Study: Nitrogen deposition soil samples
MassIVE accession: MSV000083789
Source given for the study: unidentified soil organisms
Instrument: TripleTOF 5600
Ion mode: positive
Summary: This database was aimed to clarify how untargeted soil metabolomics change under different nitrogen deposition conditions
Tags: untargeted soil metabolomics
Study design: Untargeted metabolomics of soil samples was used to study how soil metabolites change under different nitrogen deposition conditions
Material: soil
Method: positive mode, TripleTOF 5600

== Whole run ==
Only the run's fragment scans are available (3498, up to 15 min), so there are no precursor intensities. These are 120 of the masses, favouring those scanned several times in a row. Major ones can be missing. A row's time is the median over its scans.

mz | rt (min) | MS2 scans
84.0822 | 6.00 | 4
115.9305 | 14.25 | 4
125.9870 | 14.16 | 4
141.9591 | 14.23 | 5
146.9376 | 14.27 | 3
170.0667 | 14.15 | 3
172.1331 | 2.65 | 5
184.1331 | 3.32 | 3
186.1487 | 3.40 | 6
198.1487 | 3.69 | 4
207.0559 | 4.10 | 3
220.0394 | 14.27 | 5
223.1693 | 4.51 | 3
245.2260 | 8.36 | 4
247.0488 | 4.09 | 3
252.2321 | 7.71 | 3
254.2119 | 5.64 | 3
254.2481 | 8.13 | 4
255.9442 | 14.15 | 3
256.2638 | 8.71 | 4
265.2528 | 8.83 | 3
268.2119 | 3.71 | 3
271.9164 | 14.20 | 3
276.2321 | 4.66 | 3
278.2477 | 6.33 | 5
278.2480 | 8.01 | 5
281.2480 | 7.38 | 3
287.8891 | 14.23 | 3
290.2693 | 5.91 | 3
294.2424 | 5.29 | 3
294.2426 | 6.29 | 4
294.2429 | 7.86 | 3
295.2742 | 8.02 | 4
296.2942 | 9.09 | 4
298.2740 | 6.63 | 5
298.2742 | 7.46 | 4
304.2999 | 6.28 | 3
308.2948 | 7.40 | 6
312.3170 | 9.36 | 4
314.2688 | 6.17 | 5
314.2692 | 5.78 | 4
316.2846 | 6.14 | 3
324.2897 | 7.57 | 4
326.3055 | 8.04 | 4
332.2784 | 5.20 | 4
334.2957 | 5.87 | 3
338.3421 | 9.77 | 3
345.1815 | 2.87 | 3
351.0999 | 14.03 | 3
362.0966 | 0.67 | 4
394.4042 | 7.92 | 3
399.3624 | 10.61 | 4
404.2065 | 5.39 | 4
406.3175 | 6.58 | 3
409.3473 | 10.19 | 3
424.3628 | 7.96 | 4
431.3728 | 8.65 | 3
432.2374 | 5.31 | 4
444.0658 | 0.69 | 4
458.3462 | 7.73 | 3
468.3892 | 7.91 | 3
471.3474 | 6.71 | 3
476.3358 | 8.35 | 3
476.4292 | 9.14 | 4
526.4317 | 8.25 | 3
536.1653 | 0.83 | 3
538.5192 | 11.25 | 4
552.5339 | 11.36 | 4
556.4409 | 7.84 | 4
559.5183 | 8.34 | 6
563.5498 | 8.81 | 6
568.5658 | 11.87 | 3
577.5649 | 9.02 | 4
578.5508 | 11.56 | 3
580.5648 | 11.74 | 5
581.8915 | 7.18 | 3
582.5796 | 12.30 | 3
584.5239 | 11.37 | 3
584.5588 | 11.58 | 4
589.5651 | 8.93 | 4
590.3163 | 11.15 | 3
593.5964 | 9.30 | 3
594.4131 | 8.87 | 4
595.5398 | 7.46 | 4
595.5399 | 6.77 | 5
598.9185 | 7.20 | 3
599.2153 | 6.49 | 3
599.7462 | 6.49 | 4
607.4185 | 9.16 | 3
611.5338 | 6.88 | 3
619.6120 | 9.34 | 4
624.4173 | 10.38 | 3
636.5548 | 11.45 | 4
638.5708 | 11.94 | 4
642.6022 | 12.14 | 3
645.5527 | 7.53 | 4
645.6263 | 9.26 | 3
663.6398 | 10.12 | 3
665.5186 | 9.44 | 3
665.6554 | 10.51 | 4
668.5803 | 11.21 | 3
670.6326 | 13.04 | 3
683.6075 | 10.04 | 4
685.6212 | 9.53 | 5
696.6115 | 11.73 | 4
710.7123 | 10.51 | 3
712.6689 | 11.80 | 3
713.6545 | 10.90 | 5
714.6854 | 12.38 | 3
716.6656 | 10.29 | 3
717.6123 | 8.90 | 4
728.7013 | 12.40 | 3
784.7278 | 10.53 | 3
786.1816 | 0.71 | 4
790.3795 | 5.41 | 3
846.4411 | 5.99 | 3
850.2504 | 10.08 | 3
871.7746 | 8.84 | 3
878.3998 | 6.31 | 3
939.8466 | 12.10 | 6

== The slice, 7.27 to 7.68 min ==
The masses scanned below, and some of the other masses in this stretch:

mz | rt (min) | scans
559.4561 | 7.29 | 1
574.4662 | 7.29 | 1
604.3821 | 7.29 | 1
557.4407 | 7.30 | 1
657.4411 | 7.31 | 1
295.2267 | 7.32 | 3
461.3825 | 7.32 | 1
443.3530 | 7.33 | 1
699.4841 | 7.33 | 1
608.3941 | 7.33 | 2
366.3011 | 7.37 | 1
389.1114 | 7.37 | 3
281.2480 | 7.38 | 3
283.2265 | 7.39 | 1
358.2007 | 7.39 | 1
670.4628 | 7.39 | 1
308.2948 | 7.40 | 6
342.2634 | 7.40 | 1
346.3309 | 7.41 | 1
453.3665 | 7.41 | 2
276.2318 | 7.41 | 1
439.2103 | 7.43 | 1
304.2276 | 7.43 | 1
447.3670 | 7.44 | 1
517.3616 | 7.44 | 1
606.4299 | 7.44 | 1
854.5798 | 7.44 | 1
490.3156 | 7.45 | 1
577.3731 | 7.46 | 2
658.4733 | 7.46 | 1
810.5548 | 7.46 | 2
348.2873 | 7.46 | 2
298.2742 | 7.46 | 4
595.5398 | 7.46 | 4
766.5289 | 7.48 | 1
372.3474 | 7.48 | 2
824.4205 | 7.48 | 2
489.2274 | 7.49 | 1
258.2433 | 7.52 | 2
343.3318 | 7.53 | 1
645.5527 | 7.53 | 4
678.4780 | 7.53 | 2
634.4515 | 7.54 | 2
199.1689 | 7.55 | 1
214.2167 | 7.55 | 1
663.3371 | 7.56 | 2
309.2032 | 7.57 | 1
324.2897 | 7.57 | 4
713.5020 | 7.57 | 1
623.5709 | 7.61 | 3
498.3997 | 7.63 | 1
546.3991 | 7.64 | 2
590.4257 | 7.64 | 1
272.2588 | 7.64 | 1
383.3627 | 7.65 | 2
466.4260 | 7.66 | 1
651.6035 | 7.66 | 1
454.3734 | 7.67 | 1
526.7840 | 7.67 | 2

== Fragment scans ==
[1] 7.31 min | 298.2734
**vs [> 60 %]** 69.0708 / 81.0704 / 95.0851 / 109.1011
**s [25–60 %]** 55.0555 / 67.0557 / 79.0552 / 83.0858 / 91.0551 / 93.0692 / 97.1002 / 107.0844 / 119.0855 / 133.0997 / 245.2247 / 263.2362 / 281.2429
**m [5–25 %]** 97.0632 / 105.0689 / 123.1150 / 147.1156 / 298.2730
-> Ion formula C18H36NO2+; adduct and structure open.
Peak formulas, by exact mass:
298.2730 precursor
263.2362 C18H31O+
245.2247 C18H29+
147.1156 C11H15+
133.0997 C10H13+
119.0855 C9H11+
109.1011 C8H13+
107.0844 C8H11+
105.0689 C8H9+
97.1002 C7H13+
95.0851 C7H11+
93.0692 C7H9+
91.0551 C7H7+
83.0858 C6H11+
81.0704 C6H9+
79.0552 C6H7+
69.0708 C5H9+
55.0555 C4H7+

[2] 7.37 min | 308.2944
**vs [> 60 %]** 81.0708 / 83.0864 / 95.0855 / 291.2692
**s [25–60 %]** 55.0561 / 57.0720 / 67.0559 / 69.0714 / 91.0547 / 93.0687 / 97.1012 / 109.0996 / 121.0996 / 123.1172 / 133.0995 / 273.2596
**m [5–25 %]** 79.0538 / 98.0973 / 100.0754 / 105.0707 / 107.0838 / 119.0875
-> C20H38NO+; most likely C20H37NO as [M+H]+. No structure assigned.
Peak formulas, by exact mass:
291.2692 C20H35O+
273.2596 C20H33+
123.1172 C9H15+
121.0996 C9H13+
105.0707 C8H9+
100.0754 C5H10NO+
98.0973 C6H12N+
97.1012 C7H13+
95.0855 C7H11+
93.0687 C7H9+
91.0547 C7H7+
83.0864 C6H11+
81.0708 C6H9+
79.0538 C6H7+

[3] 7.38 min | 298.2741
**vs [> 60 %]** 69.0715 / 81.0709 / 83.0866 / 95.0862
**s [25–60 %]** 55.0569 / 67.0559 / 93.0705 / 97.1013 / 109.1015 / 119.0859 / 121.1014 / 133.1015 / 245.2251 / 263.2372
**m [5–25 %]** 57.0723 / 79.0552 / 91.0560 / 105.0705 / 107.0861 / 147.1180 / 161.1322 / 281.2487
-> Ion formula C18H36NO2+; adduct and structure open.
Peak formulas, by exact mass:
281.2487 C18H33O2+
263.2372 C18H31O+
245.2251 C18H29+
161.1322 C12H17+
147.1180 C11H15+
133.1015 C10H13+
121.1014 C9H13+
119.0859 C9H11+
109.1015 C8H13+
107.0861 C8H11+
105.0705 C8H9+
97.1013 C7H13+
95.0862 C7H11+
93.0705 C7H9+
83.0866 C6H11+
81.0709 C6H9+
79.0552 C6H7+

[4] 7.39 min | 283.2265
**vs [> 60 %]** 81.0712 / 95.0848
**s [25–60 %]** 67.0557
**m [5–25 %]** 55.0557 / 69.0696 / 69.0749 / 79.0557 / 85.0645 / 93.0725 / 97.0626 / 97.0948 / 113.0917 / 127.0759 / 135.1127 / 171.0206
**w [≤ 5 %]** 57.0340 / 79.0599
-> Ion formula probably C17H31O3+.
Peak formulas, by exact mass:
127.0759 C7H11O2+
95.0848 C7H11+
85.0645 C5H9O+
81.0712 C6H9+
79.0557 C6H7+
69.0696 C5H9+
67.0557 C5H7+
57.0340 C3H5O+
55.0557 C4H7+

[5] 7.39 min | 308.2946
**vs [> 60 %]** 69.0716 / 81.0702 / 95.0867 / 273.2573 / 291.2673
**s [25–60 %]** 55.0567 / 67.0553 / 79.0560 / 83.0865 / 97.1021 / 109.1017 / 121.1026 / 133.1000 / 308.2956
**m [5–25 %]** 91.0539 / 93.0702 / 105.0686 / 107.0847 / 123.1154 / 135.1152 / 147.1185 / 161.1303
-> C20H38NO+; most likely C20H37NO as [M+H]+. No structure assigned.
Peak formulas, by exact mass:
308.2956 precursor
291.2673 C20H35O+
273.2573 C20H33+
133.1000 C10H13+
123.1154 C9H15+
121.1026 C9H13+
109.1017 C8H13+
107.0847 C8H11+
105.0686 C8H9+
97.1021 C7H13+
95.0867 C7H11+
93.0702 C7H9+
91.0539 C7H7+
83.0865 C6H11+
81.0702 C6H9+
67.0553 C5H7+

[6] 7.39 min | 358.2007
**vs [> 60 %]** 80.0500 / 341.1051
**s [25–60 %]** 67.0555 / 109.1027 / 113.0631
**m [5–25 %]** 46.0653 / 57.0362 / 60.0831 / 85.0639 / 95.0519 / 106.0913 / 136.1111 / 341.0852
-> Ion formula probably C21H28NO4+. A better scan would help confirm this.

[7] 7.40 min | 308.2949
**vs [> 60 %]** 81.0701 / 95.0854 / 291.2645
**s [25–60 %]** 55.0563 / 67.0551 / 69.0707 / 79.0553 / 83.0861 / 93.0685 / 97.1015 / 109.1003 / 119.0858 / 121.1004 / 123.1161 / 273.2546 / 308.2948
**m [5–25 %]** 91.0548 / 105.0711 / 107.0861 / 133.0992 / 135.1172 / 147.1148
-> C20H38NO+; most likely C20H37NO as [M+H]+. No structure assigned.
Peak formulas, by exact mass:
308.2948 precursor
135.1172 C10H15+
123.1161 C9H15+
121.1004 C9H13+
119.0858 C9H11+
109.1003 C8H13+
107.0861 C8H11+
105.0711 C8H9+
97.1015 C7H13+
95.0854 C7H11+
93.0685 C7H9+
91.0548 C7H7+
83.0861 C6H11+
81.0701 C6H9+
79.0553 C6H7+
69.0707 C5H9+
67.0551 C5H7+

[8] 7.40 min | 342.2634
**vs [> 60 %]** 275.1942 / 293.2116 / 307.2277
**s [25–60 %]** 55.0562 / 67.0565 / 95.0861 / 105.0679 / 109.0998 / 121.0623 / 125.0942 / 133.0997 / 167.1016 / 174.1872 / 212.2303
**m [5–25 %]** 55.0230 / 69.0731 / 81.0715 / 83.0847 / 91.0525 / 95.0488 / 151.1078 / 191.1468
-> Ion formula probably C19H36NO4+.

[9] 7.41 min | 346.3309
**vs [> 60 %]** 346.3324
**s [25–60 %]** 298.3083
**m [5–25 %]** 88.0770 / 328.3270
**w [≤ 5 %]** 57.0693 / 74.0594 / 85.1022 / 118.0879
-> Ion formula C20H44NO3+; adduct and structure open.
Peak formulas, by exact mass:
346.3324 precursor
298.3083 C19H40NO+
88.0770 C4H10NO+
85.1022 C6H13+
74.0594 C3H8NO+
57.0693 C4H9+
Possible structures for C20H44NO3 [M]+ (probability):
CCCCCCCCCCCCCCCC[N+](O)(CCO)CCO (in silico), p=0.18
none of these, p=0.82

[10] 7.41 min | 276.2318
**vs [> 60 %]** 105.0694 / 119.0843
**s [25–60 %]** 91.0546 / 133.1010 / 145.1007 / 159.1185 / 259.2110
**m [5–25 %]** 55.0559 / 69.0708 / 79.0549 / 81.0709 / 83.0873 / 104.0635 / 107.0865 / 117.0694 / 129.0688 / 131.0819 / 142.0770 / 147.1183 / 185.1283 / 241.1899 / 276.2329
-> Ion formula probably C18H30NO+.
Peak formulas, by exact mass:
276.2329 precursor
147.1183 C11H15+
145.1007 C11H13+
133.1010 C10H13+
129.0688 C10H9+
119.0843 C9H11+
117.0694 C9H9+
107.0865 C8H11+
105.0694 C8H9+
91.0546 C7H7+
81.0709 C6H9+
79.0549 C6H7+
69.0708 C5H9+

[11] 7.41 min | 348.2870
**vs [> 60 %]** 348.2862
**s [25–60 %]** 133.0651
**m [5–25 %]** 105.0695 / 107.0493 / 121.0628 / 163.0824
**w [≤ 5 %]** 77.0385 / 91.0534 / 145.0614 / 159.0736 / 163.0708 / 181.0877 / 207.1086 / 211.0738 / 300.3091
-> Ion formula C20H39NNaO2+; adduct and structure open. Another ion of the same compound would help confirm this.
Peak formulas, by exact mass:
348.2862 precursor
121.0628 C6H10NaO+
107.0493 C7H7O+
105.0695 C8H9+
91.0534 C7H7+
77.0385 C6H5+

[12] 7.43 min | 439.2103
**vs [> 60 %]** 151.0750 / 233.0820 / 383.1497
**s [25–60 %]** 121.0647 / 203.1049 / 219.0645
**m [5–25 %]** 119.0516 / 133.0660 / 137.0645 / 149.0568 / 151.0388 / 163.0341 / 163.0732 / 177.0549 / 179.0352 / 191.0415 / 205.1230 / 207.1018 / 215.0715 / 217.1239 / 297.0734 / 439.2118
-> C26H31O6+; most likely C26H30O6 as [M+H]+. No structure assigned.
Peak formulas, by exact mass:
439.2118 precursor
383.1497 C22H23O6+
297.0734 C17H13O5+
233.0820 C13H13O4+
219.0645 C12H11O4+
217.1239 C14H17O2+
215.0715 C13H11O3+
207.1018 C12H15O3+
205.1230 C13H17O2+
203.1049 C13H15O2+
179.0352 C9H7O4+
177.0549 C10H9O3+
151.0750 C9H11O2+
151.0388 C8H7O3+
133.0660 C9H9O+
121.0647 C8H9O+

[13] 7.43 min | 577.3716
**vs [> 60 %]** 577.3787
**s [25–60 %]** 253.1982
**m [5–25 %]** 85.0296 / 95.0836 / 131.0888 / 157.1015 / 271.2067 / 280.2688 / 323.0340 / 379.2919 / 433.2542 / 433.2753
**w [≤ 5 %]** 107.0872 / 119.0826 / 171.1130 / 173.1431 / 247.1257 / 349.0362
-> Ion formula probably C33H53O8+.

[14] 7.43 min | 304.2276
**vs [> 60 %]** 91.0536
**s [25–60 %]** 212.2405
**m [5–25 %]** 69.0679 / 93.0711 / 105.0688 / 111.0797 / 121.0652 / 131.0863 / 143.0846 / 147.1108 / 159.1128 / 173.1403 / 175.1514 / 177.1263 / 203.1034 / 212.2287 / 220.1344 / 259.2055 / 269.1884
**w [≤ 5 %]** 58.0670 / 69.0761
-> Ion formula C19H30NO2+; adduct and structure open.
Peak formulas, by exact mass:
269.1884 C19H25O+
259.2055 C18H27O+
220.1344 C13H18NO2+
177.1263 C12H17O+
143.0846 C11H11+
131.0863 C10H11+
121.0652 C8H9O+
111.0797 C7H11O+
105.0688 C8H9+
93.0711 C7H9+
91.0536 C7H7+

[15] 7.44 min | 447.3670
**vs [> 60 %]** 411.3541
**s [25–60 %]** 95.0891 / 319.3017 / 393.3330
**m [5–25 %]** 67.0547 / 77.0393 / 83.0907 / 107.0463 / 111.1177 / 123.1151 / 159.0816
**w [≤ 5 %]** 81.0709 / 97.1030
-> Neutral losses: 3 H2O to 393.3330. By mass alone: 111.1177 C8H15+, 77.0393 C6H5+, 67.0547 C5H7+.

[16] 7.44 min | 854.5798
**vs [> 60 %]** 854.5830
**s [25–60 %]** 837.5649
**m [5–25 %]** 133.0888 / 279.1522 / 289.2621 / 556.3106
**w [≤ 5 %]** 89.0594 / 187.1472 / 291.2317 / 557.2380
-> Ion formula probably C43H84NO15+. A better scan would help confirm this.

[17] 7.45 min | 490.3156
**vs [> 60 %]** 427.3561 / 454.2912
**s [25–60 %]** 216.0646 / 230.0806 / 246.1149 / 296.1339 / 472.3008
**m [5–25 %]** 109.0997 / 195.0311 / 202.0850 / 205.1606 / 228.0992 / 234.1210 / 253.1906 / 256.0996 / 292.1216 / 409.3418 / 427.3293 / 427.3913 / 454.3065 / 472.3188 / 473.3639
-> C28H44NO6+; most likely C28H43NO6 as [M+H]+. No structure assigned.

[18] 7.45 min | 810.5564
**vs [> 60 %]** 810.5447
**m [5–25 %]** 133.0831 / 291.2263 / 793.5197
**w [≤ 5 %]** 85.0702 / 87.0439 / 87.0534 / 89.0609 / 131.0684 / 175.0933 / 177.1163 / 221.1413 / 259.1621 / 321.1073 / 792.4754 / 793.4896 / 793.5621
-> By mass alone: 89.0609 C4H9O2+, 87.0439 C4H7O2+.

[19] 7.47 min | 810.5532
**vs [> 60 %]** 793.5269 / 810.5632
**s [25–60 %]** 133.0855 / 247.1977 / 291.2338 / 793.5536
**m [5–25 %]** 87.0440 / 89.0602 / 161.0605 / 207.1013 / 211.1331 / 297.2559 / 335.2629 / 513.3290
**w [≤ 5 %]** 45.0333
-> Neutral losses: NH3 to 793.5269. By mass alone: 89.0602 C4H9O2+, 87.0440 C4H7O2+, 45.0333 C2H5O+.

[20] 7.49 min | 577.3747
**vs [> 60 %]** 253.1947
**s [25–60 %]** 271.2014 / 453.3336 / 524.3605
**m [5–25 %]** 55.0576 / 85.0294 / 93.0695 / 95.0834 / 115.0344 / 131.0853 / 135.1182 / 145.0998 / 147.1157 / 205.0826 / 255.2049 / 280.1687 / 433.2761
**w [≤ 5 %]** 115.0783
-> By mass alone: 135.1182 C10H15+, 85.0294 C4H5O2+.

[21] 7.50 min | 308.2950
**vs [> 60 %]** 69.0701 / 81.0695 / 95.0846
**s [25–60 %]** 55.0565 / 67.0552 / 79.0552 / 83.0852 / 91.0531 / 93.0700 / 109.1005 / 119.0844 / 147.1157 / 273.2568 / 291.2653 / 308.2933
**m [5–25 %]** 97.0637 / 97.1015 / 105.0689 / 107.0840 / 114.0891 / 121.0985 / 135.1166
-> Ion formula C20H38NO+; adduct and structure open.
Peak formulas, by exact mass:
308.2933 precursor
273.2568 C20H33+
147.1157 C11H15+
135.1166 C10H15+
119.0844 C9H11+
109.1005 C8H13+
105.0689 C8H9+
97.1015 C7H13+
97.0637 C6H9O+
95.0846 C7H11+
93.0700 C7H9+
91.0531 C7H7+
83.0852 C6H11+
81.0695 C6H9+
79.0552 C6H7+
69.0701 C5H9+
67.0552 C5H7+

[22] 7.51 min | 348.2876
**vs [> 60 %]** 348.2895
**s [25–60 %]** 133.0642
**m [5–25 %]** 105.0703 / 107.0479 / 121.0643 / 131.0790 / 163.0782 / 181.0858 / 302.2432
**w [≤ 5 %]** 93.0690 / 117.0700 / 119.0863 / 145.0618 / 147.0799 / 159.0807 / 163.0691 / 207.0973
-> Ion formula probably C20H39NNaO2+. Another ion of the same compound would help confirm this.
Peak formulas, by exact mass:
348.2895 precursor
302.2432 C18H33NNaO+
121.0643 C8H9O+
119.0863 C9H11+
117.0700 C9H9+
105.0703 C8H9+

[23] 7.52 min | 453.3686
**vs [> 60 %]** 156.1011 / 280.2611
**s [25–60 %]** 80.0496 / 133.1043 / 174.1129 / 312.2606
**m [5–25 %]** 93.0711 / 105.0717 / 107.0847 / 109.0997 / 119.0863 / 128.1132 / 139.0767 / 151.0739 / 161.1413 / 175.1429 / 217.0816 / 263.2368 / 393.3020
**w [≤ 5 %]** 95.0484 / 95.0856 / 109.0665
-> By mass alone: 119.0863 C9H11+, 93.0711 C7H9+, 80.0496 C5H6N+.

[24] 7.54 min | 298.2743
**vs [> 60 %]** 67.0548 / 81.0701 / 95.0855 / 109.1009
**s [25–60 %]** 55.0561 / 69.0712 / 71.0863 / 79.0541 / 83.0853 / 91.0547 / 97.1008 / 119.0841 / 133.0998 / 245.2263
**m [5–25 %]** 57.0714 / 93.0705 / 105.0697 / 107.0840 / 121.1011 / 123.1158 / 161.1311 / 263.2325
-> Ion formula C18H36NO2+; adduct and structure open.
Peak formulas, by exact mass:
245.2263 C18H29+
161.1311 C12H17+
133.0998 C10H13+
123.1158 C9H15+
121.1011 C9H13+
119.0841 C9H11+
109.1009 C8H13+
107.0840 C8H11+
105.0697 C8H9+
97.1008 C7H13+
95.0855 C7H11+
93.0705 C7H9+
91.0547 C7H7+
83.0853 C6H11+
81.0701 C6H9+
79.0541 C6H7+
71.0863 C5H11+
69.0712 C5H9+
67.0548 C5H7+
57.0714 C4H9+

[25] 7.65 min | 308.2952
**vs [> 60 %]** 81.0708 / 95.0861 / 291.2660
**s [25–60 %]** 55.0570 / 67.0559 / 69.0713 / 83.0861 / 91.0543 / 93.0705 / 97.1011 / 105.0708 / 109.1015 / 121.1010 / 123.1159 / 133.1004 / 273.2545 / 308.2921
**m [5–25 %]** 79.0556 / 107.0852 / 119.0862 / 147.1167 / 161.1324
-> C20H38NO+; most likely C20H37NO as [M+H]+. No structure assigned.
Peak formulas, by exact mass:
308.2921 precursor
291.2660 C20H35O+
161.1324 C12H17+
147.1167 C11H15+
133.1004 C10H13+
123.1159 C9H15+
121.1010 C9H13+
119.0862 C9H11+
109.1015 C8H13+
107.0852 C8H11+
105.0708 C8H9+
97.1011 C7H13+
95.0861 C7H11+
93.0705 C7H9+
91.0543 C7H7+
83.0861 C6H11+
81.0708 C6H9+
79.0556 C6H7+
69.0713 C5H9+

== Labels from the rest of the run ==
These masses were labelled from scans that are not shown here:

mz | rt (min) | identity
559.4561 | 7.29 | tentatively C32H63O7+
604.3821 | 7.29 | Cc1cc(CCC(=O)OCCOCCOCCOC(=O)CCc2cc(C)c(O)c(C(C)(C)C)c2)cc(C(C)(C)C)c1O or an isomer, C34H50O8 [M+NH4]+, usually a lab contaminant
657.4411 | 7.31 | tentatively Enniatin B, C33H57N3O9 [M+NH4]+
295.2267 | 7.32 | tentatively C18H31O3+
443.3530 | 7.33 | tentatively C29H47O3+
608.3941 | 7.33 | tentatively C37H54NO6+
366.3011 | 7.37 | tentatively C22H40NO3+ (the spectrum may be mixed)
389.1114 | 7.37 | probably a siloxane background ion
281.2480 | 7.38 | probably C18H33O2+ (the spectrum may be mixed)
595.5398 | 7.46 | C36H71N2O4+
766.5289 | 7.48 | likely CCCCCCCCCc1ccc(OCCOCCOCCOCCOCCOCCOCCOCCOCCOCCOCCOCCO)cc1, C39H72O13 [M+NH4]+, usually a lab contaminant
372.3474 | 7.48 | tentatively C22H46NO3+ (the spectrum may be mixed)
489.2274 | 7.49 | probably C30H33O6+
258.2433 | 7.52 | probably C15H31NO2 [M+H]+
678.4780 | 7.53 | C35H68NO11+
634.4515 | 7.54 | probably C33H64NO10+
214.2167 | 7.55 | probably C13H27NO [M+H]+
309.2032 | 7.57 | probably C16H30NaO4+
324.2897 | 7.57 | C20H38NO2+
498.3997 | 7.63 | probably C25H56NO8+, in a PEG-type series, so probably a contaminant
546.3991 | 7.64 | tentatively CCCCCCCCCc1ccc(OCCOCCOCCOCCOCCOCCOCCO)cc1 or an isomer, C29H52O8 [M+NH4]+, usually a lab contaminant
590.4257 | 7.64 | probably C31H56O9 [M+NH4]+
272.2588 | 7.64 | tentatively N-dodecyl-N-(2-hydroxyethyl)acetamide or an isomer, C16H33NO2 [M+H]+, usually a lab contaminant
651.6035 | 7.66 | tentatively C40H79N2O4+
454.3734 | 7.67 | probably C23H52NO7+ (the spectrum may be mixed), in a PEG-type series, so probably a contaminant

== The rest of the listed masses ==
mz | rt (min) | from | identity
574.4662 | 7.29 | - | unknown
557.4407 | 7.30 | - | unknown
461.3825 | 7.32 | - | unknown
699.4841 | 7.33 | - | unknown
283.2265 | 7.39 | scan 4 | tentatively C17H31O3+
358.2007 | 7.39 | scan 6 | tentatively C21H28NO4+
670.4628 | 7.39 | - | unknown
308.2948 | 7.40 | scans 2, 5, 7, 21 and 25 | probably C20H37NO [M+H]+
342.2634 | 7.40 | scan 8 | tentatively C19H36NO4+
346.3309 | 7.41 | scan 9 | C20H44NO3+
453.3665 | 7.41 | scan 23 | unknown
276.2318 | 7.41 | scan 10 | tentatively C18H30NO+
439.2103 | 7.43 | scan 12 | probably C26H30O6 [M+H]+
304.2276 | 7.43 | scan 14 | C19H30NO2+
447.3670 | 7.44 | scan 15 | unknown
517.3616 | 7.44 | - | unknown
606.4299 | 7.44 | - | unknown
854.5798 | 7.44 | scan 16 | tentatively C43H84NO15+
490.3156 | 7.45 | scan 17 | probably C28H43NO6 [M+H]+
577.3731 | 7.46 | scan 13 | tentatively C33H53O8+
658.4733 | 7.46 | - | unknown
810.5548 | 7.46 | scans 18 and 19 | unknown
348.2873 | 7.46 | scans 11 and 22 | probably C20H39NNaO2+
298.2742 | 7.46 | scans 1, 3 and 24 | C18H36NO2+
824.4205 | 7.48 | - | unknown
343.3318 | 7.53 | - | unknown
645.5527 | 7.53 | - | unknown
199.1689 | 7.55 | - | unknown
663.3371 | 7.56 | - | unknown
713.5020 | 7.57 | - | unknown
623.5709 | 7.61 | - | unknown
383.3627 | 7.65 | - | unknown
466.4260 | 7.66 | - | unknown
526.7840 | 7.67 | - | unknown